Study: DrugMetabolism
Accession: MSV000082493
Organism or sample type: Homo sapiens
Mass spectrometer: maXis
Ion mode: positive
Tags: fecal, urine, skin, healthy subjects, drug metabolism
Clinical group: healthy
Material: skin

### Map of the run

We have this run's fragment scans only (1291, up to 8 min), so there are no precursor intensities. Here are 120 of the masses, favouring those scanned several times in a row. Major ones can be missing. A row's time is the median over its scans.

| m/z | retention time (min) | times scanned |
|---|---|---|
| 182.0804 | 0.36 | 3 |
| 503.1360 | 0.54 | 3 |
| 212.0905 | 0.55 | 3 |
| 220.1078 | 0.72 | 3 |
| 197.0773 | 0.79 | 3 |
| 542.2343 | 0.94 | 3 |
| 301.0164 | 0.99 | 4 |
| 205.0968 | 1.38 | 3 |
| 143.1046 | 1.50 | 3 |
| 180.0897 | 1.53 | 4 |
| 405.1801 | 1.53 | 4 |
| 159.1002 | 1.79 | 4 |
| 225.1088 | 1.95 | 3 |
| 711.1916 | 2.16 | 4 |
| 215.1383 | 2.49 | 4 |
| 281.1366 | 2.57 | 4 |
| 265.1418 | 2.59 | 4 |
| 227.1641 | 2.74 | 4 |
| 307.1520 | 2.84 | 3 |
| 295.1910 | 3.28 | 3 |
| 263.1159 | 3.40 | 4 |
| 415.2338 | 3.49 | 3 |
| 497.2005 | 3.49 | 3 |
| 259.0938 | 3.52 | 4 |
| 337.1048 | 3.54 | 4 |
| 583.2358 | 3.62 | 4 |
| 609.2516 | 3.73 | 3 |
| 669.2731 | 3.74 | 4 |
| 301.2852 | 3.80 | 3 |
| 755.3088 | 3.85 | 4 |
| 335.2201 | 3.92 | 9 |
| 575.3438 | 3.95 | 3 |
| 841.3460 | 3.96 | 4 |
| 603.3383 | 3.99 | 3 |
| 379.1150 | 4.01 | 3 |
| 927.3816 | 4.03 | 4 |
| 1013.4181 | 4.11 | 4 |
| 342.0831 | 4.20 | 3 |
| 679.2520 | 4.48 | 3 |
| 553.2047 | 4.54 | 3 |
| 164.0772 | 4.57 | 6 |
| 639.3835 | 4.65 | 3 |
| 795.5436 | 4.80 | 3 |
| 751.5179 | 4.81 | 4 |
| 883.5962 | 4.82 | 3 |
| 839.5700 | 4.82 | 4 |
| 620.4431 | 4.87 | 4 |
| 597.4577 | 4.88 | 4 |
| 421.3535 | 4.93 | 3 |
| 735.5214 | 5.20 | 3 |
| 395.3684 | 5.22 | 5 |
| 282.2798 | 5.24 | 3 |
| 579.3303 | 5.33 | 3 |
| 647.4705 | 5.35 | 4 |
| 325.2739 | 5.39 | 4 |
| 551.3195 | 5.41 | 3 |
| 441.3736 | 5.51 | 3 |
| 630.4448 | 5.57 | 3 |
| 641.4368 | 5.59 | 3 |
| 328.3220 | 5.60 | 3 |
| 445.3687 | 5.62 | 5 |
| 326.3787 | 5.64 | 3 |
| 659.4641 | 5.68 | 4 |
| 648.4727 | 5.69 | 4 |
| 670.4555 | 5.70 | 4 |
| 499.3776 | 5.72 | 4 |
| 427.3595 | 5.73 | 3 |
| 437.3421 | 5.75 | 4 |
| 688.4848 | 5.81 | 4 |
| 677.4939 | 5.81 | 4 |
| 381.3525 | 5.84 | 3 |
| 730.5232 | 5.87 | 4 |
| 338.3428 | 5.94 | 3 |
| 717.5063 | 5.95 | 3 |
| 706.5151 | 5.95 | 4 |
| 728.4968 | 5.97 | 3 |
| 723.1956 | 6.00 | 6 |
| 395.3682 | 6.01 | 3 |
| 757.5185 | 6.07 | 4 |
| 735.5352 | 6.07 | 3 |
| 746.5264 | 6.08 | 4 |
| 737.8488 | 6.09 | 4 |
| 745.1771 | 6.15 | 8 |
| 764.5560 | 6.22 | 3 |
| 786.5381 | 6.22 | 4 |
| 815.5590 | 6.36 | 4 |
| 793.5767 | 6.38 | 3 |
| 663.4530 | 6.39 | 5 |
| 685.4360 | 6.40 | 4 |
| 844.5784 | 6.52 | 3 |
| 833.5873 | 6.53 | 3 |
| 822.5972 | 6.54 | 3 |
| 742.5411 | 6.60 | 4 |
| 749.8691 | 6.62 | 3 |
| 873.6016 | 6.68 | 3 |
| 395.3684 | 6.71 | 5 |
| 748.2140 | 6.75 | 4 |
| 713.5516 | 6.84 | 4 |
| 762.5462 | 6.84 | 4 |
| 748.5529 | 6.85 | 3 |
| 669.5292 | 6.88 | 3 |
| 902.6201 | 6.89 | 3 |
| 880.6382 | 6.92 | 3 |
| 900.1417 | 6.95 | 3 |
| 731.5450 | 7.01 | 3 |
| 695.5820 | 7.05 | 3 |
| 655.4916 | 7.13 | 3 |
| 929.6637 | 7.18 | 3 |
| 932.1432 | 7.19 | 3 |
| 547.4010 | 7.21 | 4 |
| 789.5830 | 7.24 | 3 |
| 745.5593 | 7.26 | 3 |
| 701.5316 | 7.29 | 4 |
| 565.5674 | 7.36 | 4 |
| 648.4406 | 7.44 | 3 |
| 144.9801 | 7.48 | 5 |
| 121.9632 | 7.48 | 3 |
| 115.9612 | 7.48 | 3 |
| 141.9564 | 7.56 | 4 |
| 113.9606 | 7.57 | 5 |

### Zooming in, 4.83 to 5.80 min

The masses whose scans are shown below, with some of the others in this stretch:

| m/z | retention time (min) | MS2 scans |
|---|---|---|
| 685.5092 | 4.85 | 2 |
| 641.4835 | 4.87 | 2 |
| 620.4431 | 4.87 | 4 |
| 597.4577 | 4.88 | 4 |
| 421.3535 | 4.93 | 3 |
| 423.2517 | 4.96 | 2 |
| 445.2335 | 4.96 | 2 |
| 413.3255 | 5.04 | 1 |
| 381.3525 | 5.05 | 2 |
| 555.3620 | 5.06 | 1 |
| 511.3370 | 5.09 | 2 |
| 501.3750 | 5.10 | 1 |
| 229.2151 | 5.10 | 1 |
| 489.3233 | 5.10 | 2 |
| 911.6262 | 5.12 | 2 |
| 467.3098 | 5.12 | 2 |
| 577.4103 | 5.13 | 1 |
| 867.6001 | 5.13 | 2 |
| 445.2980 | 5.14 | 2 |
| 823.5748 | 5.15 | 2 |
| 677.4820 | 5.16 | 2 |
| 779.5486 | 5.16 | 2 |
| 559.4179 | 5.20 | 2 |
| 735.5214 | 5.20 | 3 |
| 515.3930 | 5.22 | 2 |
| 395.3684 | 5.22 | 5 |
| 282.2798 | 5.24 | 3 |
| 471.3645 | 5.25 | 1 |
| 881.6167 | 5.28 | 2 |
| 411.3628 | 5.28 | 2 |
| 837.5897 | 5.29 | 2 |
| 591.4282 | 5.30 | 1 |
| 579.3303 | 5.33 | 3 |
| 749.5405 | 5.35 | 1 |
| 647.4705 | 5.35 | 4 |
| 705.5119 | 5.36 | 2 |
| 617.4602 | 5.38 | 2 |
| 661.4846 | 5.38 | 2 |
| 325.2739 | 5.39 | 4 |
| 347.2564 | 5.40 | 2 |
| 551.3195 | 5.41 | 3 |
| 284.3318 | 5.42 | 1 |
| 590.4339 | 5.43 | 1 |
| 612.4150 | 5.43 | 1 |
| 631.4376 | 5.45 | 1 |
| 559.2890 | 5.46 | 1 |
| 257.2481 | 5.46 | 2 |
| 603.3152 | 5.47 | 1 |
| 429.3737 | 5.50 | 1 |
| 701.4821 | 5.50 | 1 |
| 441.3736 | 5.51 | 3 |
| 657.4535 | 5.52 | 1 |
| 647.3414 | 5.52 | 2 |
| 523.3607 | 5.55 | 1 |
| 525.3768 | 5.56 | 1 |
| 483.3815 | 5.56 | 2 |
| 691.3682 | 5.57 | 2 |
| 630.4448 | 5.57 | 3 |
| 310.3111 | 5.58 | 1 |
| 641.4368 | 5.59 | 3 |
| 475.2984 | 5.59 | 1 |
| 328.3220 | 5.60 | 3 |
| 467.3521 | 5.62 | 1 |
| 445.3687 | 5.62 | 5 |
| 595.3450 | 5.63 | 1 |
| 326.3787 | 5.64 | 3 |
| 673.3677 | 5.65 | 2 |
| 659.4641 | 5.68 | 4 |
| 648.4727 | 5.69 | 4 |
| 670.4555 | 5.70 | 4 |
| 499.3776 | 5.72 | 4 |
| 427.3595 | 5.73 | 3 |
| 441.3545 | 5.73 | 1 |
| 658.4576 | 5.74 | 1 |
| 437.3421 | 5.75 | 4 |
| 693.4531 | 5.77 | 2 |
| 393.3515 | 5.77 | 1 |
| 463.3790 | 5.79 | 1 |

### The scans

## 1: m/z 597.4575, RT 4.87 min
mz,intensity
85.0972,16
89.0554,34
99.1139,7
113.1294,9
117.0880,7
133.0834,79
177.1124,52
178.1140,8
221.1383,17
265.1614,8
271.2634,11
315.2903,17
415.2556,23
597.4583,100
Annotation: Ion C31H65O10+, likely [M+H]+ of C31H64O10; structure open.

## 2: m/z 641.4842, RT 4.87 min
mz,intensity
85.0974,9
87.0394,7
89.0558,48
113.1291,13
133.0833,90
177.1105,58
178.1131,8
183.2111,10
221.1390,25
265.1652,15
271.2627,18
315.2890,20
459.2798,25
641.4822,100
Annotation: Fragments: 221.1390 C10H21O5+, 177.1105 C8H17O4+. Ion formula C33H69O11+; adduct and structure open.

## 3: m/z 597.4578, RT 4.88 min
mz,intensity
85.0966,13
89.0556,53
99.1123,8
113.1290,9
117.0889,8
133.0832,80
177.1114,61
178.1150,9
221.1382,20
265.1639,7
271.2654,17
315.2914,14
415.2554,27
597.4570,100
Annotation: Peaks explained: 415.2554 C18H39O10+, 315.2914 C19H39O3+, 265.1639 C12H25O6+, 221.1382 C10H21O5+, 177.1114 C8H17O4+, 117.0889 C6H13O2+. Ion C31H65O10+, likely [M+H]+ of C31H64O10; structure open.

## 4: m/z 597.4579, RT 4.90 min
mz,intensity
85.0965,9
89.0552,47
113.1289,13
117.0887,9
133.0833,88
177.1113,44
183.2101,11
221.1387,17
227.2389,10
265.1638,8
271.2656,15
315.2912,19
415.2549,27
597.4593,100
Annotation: Ion C31H65O10+, likely [M+H]+ of C31H64O10; structure open.

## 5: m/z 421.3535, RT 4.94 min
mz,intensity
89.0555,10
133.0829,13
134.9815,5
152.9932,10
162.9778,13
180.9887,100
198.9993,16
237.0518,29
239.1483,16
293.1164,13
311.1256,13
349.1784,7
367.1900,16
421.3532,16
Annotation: Ion formula C23H49O6+; adduct and structure open. This scan alone may not settle the call. Some main peaks are unassigned, so the spectrum may be mixed.

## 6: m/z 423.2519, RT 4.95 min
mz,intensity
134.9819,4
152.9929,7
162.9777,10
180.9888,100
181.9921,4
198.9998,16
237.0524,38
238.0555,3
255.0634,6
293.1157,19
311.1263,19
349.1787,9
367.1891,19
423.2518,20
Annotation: Losses from the precursor: C4H8 to 367.1891. Likely dibutyl 2-dibutoxyphosphorylbutanedioate, CCCCOC(=O)CC(C(=O)OCCCC)P(=O)(OCCCC)OCCCC (C20H39O7P, [M+H]+).
Ranked candidates for C20H39O7P [M+H]+: dibutyl 2-dibutoxyphosphorylbutanedioate, CCCCOC(=O)CC(C(=O)OCCCC)P(=O)(OCCCC)OCCCC 0.76; something else 0.24

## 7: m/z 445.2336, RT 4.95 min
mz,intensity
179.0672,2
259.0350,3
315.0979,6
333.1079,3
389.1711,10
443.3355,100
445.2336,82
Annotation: Appears at about the same time as scan 6, and together they fit one molecule, C20H39O7P, as [M+H]+ there and [M+Na]+ here. The ion is then C20H39NaO7P+.

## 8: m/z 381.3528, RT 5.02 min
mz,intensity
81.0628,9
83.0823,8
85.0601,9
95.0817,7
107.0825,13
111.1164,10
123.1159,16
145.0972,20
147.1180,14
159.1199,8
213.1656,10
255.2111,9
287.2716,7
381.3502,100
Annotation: Tentative composition C28H45+. This scan alone may not settle the call.

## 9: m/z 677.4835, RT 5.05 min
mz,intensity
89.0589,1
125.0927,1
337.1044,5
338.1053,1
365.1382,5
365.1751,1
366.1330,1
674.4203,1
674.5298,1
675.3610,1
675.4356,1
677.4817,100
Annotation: Tentative composition C34H70NaO11+. Another ion of the same compound would help confirm this.

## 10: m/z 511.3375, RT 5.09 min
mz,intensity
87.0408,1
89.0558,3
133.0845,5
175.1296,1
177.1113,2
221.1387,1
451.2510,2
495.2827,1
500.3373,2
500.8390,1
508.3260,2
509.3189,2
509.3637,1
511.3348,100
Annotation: Tentative composition C30H48NaO5+. Another ion of the same compound would help confirm this.

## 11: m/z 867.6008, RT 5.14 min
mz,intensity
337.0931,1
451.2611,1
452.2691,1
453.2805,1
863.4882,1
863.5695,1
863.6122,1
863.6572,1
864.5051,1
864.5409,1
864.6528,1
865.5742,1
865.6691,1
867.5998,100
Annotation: Tentative composition C43H88NaO15+. Another ion of the same compound would help confirm this.

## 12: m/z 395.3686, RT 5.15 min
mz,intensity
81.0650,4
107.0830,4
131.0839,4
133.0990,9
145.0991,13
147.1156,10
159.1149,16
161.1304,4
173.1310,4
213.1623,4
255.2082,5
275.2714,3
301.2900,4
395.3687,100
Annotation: Tentative composition C29H47+.
Ranked candidates: Ikshusterol, CCC(CCC(C)C1CCC2C3C(O)C=C4CC(O)CCC4(C)C3CCC12C)C(C)C as [M+H-2H2O]+ 0.19; Stigmast-4-ene-3,6-diol, CCC(CCC(C)C1CCC2C3CC(O)C4=CC(O)CCC4(C)C3CCC12C)C(C)C as [M+H-2H2O]+ 0.04; CCC(CCC(C)C1CCC2C3C=CC4=CC=CCC4(C)C3CCC12C)C(C)C as [M+H]+ 0.04; something else 0.73

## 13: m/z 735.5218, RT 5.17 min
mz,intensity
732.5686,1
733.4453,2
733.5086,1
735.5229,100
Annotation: Tentative composition C37H76NaO12+. Another ion of the same compound would help confirm this.

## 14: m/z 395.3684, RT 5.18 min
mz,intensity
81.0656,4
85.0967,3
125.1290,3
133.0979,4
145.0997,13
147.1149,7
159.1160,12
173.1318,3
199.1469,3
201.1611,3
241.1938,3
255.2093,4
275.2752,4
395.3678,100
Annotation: Tentative composition C29H47+.
Ranked candidates: Ikshusterol, CCC(CCC(C)C1CCC2C3C(O)C=C4CC(O)CCC4(C)C3CCC12C)C(C)C as [M+H-2H2O]+ 0.15; CCC(CCC(C)C1CCC2C3C=CC4=CC=CCC4(C)C3CCC12C)C(C)C as [M+H]+ 0.06; CCC(C=CC(C)C1CCC2C3CC=C4C=CCCC4(C)C3CCC12C)C(C)C as [M+H]+ 0.05; something else 0.74

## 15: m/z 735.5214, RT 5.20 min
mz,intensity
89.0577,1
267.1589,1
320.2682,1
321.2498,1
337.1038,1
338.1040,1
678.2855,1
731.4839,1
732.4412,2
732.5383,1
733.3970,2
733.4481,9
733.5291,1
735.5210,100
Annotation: Tentative composition C37H76NaO12+. Another ion of the same compound would help confirm this.

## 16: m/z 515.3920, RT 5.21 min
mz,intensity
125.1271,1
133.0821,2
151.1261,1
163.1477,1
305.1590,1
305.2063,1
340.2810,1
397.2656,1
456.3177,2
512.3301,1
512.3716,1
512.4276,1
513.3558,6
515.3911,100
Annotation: Losses from the precursor: C3H9N to 456.3177. By mass alone: 163.1477 C12H19+. No confident formula. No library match.

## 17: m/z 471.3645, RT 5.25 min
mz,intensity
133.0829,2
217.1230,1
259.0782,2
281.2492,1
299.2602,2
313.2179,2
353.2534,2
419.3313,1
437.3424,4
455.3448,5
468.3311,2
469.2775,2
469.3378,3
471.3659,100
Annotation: No confident formula. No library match.

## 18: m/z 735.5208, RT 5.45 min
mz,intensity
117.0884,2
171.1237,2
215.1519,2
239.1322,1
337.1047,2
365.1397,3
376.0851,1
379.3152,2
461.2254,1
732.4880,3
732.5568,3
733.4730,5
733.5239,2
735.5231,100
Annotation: Tentative composition C37H76NaO12+. Another ion of the same compound would help confirm this.

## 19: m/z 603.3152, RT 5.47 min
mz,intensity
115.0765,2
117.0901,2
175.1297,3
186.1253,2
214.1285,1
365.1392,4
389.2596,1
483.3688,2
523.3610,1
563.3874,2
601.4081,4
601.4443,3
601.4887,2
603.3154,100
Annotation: Losses from the precursor: SO3 to 523.3610. By mass alone: 115.0765 C6H11O2+. No confident formula. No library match.

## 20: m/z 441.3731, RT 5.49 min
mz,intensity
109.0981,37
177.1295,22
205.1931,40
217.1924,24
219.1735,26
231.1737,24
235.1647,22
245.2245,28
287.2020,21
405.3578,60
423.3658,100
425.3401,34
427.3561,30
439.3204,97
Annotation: Tentative composition C30H49O2+.

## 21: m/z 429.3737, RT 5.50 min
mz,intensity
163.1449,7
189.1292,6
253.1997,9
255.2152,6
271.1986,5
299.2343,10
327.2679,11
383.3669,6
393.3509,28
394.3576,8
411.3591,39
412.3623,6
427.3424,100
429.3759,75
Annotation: Losses from the precursor: H2O to 411.3591, 2 H2O to 393.3509. Peaks explained: 411.3591 C29H47O+, 393.3509 C29H45+, 327.2679 C23H35O+, 299.2343 C21H31O+. Tentative composition C29H49O2+.

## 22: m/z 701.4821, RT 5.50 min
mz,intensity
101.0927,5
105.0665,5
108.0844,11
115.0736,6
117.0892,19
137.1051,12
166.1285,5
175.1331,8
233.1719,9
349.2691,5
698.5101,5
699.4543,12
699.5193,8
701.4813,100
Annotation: Tentative composition C36H70NaO11+. This scan alone may not settle the call.

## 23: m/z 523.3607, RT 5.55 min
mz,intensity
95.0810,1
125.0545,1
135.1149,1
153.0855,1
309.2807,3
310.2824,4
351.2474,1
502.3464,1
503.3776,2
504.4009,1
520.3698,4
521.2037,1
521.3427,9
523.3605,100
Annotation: Tentative composition C28H52NaO7+. This scan alone may not settle the call.

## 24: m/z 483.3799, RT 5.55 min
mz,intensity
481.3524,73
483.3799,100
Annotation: Tentative composition C30H52NaO3+. This scan alone may not settle the call.

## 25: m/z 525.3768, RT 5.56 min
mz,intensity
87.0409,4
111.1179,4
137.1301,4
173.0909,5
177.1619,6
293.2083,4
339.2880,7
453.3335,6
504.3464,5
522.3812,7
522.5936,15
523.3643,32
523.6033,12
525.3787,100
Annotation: Ion formula C28H54NaO7+; adduct and structure open. This scan alone may not settle the call.

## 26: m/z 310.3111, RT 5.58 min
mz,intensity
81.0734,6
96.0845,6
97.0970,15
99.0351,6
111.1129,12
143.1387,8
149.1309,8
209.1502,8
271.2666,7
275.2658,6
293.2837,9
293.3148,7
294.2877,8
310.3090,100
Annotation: Losses from the precursor: NH3 to 293.2837. Ion formula C20H40NO+; adduct and structure open. This scan alone may not settle the call.

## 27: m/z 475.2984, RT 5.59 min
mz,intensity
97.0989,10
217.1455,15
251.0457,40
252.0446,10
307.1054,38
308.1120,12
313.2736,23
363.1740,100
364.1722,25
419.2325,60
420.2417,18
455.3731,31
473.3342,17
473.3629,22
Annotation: Losses from the precursor: C4H8 to 419.2325. [M+H]+ of C28H43O4P; best candidate, uncertain: bis(2,4-ditert-butylphenyl) hydrogen phosphate, CC(C)(C)c1ccc(OP(=O)(O)Oc2ccc(C(C)(C)C)cc2C(C)(C)C)c(C(C)(C)C)c1. This scan alone may not settle the call.
Ranked candidates for C28H43O4P [M+H]+: bis(2,4-ditert-butylphenyl) hydrogen phosphate, CC(C)(C)c1ccc(OP(=O)(O)Oc2ccc(C(C)(C)C)cc2C(C)(C)C)c(C(C)(C)C)c1 0.53; bis(3,5-ditert-butylphenyl) hydrogen phosphate, CC(C)(C)c1cc(OP(=O)(O)Oc2cc(C(C)(C)C)cc(C(C)(C)C)c2)cc(C(C)(C)C)c1 0.03; something else 0.44

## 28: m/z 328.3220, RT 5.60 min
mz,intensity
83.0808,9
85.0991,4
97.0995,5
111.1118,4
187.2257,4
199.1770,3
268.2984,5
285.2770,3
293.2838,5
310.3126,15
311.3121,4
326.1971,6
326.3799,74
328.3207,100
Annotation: Losses from the precursor: H2O to 310.3126. Tentative composition C20H42NO2+.

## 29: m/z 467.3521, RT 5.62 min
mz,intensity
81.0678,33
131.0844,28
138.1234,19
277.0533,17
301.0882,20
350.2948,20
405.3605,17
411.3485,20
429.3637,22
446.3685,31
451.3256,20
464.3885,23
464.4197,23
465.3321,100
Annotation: Tentative composition C31H47O3+. This scan alone may not settle the call.

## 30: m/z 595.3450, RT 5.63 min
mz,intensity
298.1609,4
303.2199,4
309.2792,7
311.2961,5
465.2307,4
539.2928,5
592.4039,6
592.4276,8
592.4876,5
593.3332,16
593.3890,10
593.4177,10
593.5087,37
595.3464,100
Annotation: Tentative composition C30H52NaO10+. Another ion of the same compound would help confirm this.

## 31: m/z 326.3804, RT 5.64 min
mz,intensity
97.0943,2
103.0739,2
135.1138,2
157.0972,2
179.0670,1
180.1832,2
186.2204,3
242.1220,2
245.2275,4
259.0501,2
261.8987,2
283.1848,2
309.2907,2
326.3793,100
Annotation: Tentative composition C22H48N+. This scan alone may not settle the call.

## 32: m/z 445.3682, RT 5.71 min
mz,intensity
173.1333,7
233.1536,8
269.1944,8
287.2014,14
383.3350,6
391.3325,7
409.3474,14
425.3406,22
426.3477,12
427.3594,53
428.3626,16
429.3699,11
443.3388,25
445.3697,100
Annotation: Losses from the precursor: H2O to 427.3594, 2 H2O to 409.3474, 3 H2O to 391.3325. Fragments: 427.3594 C29H47O2+, 409.3474 C29H45O+. Tentative composition C29H49O3+.

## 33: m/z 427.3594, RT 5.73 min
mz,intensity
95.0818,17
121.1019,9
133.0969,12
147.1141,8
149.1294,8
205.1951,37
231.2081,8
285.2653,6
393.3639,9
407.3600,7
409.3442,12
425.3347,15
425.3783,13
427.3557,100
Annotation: Losses from the precursor: H2O to 409.3442. Peaks explained: 409.3442 C29H45O+, 205.1951 C15H25+. Tentative composition C29H47O2+.

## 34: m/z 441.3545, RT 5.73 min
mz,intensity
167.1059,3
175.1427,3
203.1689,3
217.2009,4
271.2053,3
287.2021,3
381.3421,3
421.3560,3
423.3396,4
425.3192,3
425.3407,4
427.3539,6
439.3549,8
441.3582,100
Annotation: Losses from the precursor: H2O to 423.3396. Tentative composition C24H50NaO5+. Another ion of the same compound would help confirm this.

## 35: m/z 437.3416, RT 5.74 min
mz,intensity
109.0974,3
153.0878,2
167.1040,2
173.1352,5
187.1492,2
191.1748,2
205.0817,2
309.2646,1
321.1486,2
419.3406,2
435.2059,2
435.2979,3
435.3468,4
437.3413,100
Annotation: Tentative composition C30H45O2+. This scan alone may not settle the call.

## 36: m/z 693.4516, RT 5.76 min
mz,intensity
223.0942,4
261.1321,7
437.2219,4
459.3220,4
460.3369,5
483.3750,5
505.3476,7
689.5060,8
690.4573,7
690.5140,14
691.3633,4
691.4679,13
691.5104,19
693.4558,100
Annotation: Ion formula C37H66NaO10+; adduct and structure open. Another ion of the same compound would help confirm this.

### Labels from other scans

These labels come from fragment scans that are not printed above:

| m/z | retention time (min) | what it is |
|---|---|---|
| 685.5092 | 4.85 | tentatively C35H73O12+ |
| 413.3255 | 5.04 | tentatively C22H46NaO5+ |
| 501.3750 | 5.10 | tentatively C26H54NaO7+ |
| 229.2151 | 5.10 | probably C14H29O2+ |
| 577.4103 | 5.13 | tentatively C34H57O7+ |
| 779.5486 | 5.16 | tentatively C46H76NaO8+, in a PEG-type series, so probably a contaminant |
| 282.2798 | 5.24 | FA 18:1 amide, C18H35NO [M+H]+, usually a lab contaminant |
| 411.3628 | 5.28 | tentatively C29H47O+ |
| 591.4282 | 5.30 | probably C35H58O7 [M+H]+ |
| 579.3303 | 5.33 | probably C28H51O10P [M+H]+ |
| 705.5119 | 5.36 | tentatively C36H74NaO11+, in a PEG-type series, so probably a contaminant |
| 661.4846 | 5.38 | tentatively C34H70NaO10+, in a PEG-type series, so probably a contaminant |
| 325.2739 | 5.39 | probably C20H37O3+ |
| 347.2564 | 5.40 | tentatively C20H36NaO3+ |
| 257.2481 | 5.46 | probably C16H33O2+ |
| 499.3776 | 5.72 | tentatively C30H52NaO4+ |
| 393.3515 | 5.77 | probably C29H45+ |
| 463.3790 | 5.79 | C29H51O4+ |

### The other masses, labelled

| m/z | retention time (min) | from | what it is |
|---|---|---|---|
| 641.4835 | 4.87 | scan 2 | C33H69O11+ |
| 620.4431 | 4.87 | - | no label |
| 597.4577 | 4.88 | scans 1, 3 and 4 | probably C31H64O10 [M+H]+ |
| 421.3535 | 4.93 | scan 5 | probably C23H49O6+ (the spectrum may be mixed) |
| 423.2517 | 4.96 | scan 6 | likely dibutyl 2-dibutoxyphosphorylbutanedioate, C20H39O7P [M+H]+, usually a lab contaminant |
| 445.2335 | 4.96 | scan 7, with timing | probably [M+Na]+ of the molecule that gives 423.2517 (likely dibutyl 2-dibutoxyphosphorylbutanedioate), usually a lab contaminant |
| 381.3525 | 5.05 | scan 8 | tentatively C28H45+ |
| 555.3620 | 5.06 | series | probably a PEG-type polymer or detergent, in a series 44.026 Da apart in neutral mass |
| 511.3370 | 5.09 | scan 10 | tentatively C30H48NaO5+, in a PEG-type series, so probably a contaminant |
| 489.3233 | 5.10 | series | probably a PEG-type polymer or detergent, in a series 44.026 Da apart in neutral mass |
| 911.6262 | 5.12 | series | probably a PEG-type polymer or detergent, in a series 44.026 Da apart in neutral mass |
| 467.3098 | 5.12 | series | probably a PEG-type polymer or detergent, in a series 44.026 Da apart in neutral mass |
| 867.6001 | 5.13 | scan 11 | tentatively C43H88NaO15+, in a PEG-type series, so probably a contaminant |
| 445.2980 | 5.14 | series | probably a PEG-type polymer or detergent, in a series 44.026 Da apart in neutral mass |
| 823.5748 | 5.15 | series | probably a PEG-type polymer or detergent, in a series 44.026 Da apart in neutral mass |
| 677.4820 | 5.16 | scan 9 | tentatively C34H70NaO11+ |
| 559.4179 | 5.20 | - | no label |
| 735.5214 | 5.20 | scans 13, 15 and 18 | tentatively C37H76NaO12+, in a PEG-type series, so probably a contaminant |
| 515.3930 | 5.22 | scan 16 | no label |
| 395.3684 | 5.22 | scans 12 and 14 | tentatively C29H47+ |
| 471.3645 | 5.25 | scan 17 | no label |
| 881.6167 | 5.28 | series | probably a PEG-type polymer or detergent, in a series 44.026 Da apart in neutral mass |
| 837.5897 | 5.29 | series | probably a PEG-type polymer or detergent, in a series 44.026 Da apart in neutral mass |
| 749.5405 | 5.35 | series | probably a PEG-type polymer or detergent, in a series 44.026 Da apart in neutral mass |
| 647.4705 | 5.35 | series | probably a PEG-type polymer or detergent, in a series 44.026 Da apart in neutral mass |
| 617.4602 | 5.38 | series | probably a PEG-type polymer or detergent, in a series 44.026 Da apart in neutral mass |
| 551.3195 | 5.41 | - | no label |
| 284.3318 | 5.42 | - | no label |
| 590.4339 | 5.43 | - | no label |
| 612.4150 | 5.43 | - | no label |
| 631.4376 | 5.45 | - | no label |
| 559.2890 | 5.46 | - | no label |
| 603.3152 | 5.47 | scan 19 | no label |
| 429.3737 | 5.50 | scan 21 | tentatively C29H49O2+ |
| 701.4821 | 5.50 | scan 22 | tentatively C36H70NaO11+ |
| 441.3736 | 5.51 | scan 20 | tentatively C30H49O2+ |
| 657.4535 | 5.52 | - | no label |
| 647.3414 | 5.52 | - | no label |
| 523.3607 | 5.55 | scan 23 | tentatively C28H52NaO7+ |
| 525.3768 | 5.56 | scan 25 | probably C28H54NaO7+ |
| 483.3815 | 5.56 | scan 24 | tentatively C30H52NaO3+ |
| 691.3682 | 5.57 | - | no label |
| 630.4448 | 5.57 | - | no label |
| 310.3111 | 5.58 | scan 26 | probably C20H40NO+ |
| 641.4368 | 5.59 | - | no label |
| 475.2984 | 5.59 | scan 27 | tentatively bis(2,4-ditert-butylphenyl) hydrogen phosphate, C28H43O4P [M+H]+, usually a lab contaminant |
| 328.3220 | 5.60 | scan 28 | tentatively C20H42NO2+ |
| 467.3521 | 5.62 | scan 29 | tentatively C31H47O3+ |
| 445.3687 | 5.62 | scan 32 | tentatively C29H49O3+ |
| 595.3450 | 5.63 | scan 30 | tentatively C30H52NaO10+ |
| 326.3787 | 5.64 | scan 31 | tentatively C22H48N+ |
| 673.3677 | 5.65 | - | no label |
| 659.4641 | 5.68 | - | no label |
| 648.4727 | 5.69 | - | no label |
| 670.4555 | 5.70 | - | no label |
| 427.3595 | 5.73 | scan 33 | tentatively C29H47O2+ |
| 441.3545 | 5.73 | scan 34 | tentatively C24H50NaO5+ |
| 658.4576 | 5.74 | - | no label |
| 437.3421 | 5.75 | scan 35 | tentatively C30H45O2+ |
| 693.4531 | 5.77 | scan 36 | probably C37H66NaO10+ |

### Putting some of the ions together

- At 4.96 min, 2 masses probably come from one molecule, likely dibutyl 2-dibutoxyphosphorylbutanedioate (C20H39O7P), usually a lab contaminant: 423.2517 [M+H]+ and 445.2335 [M+Na]+.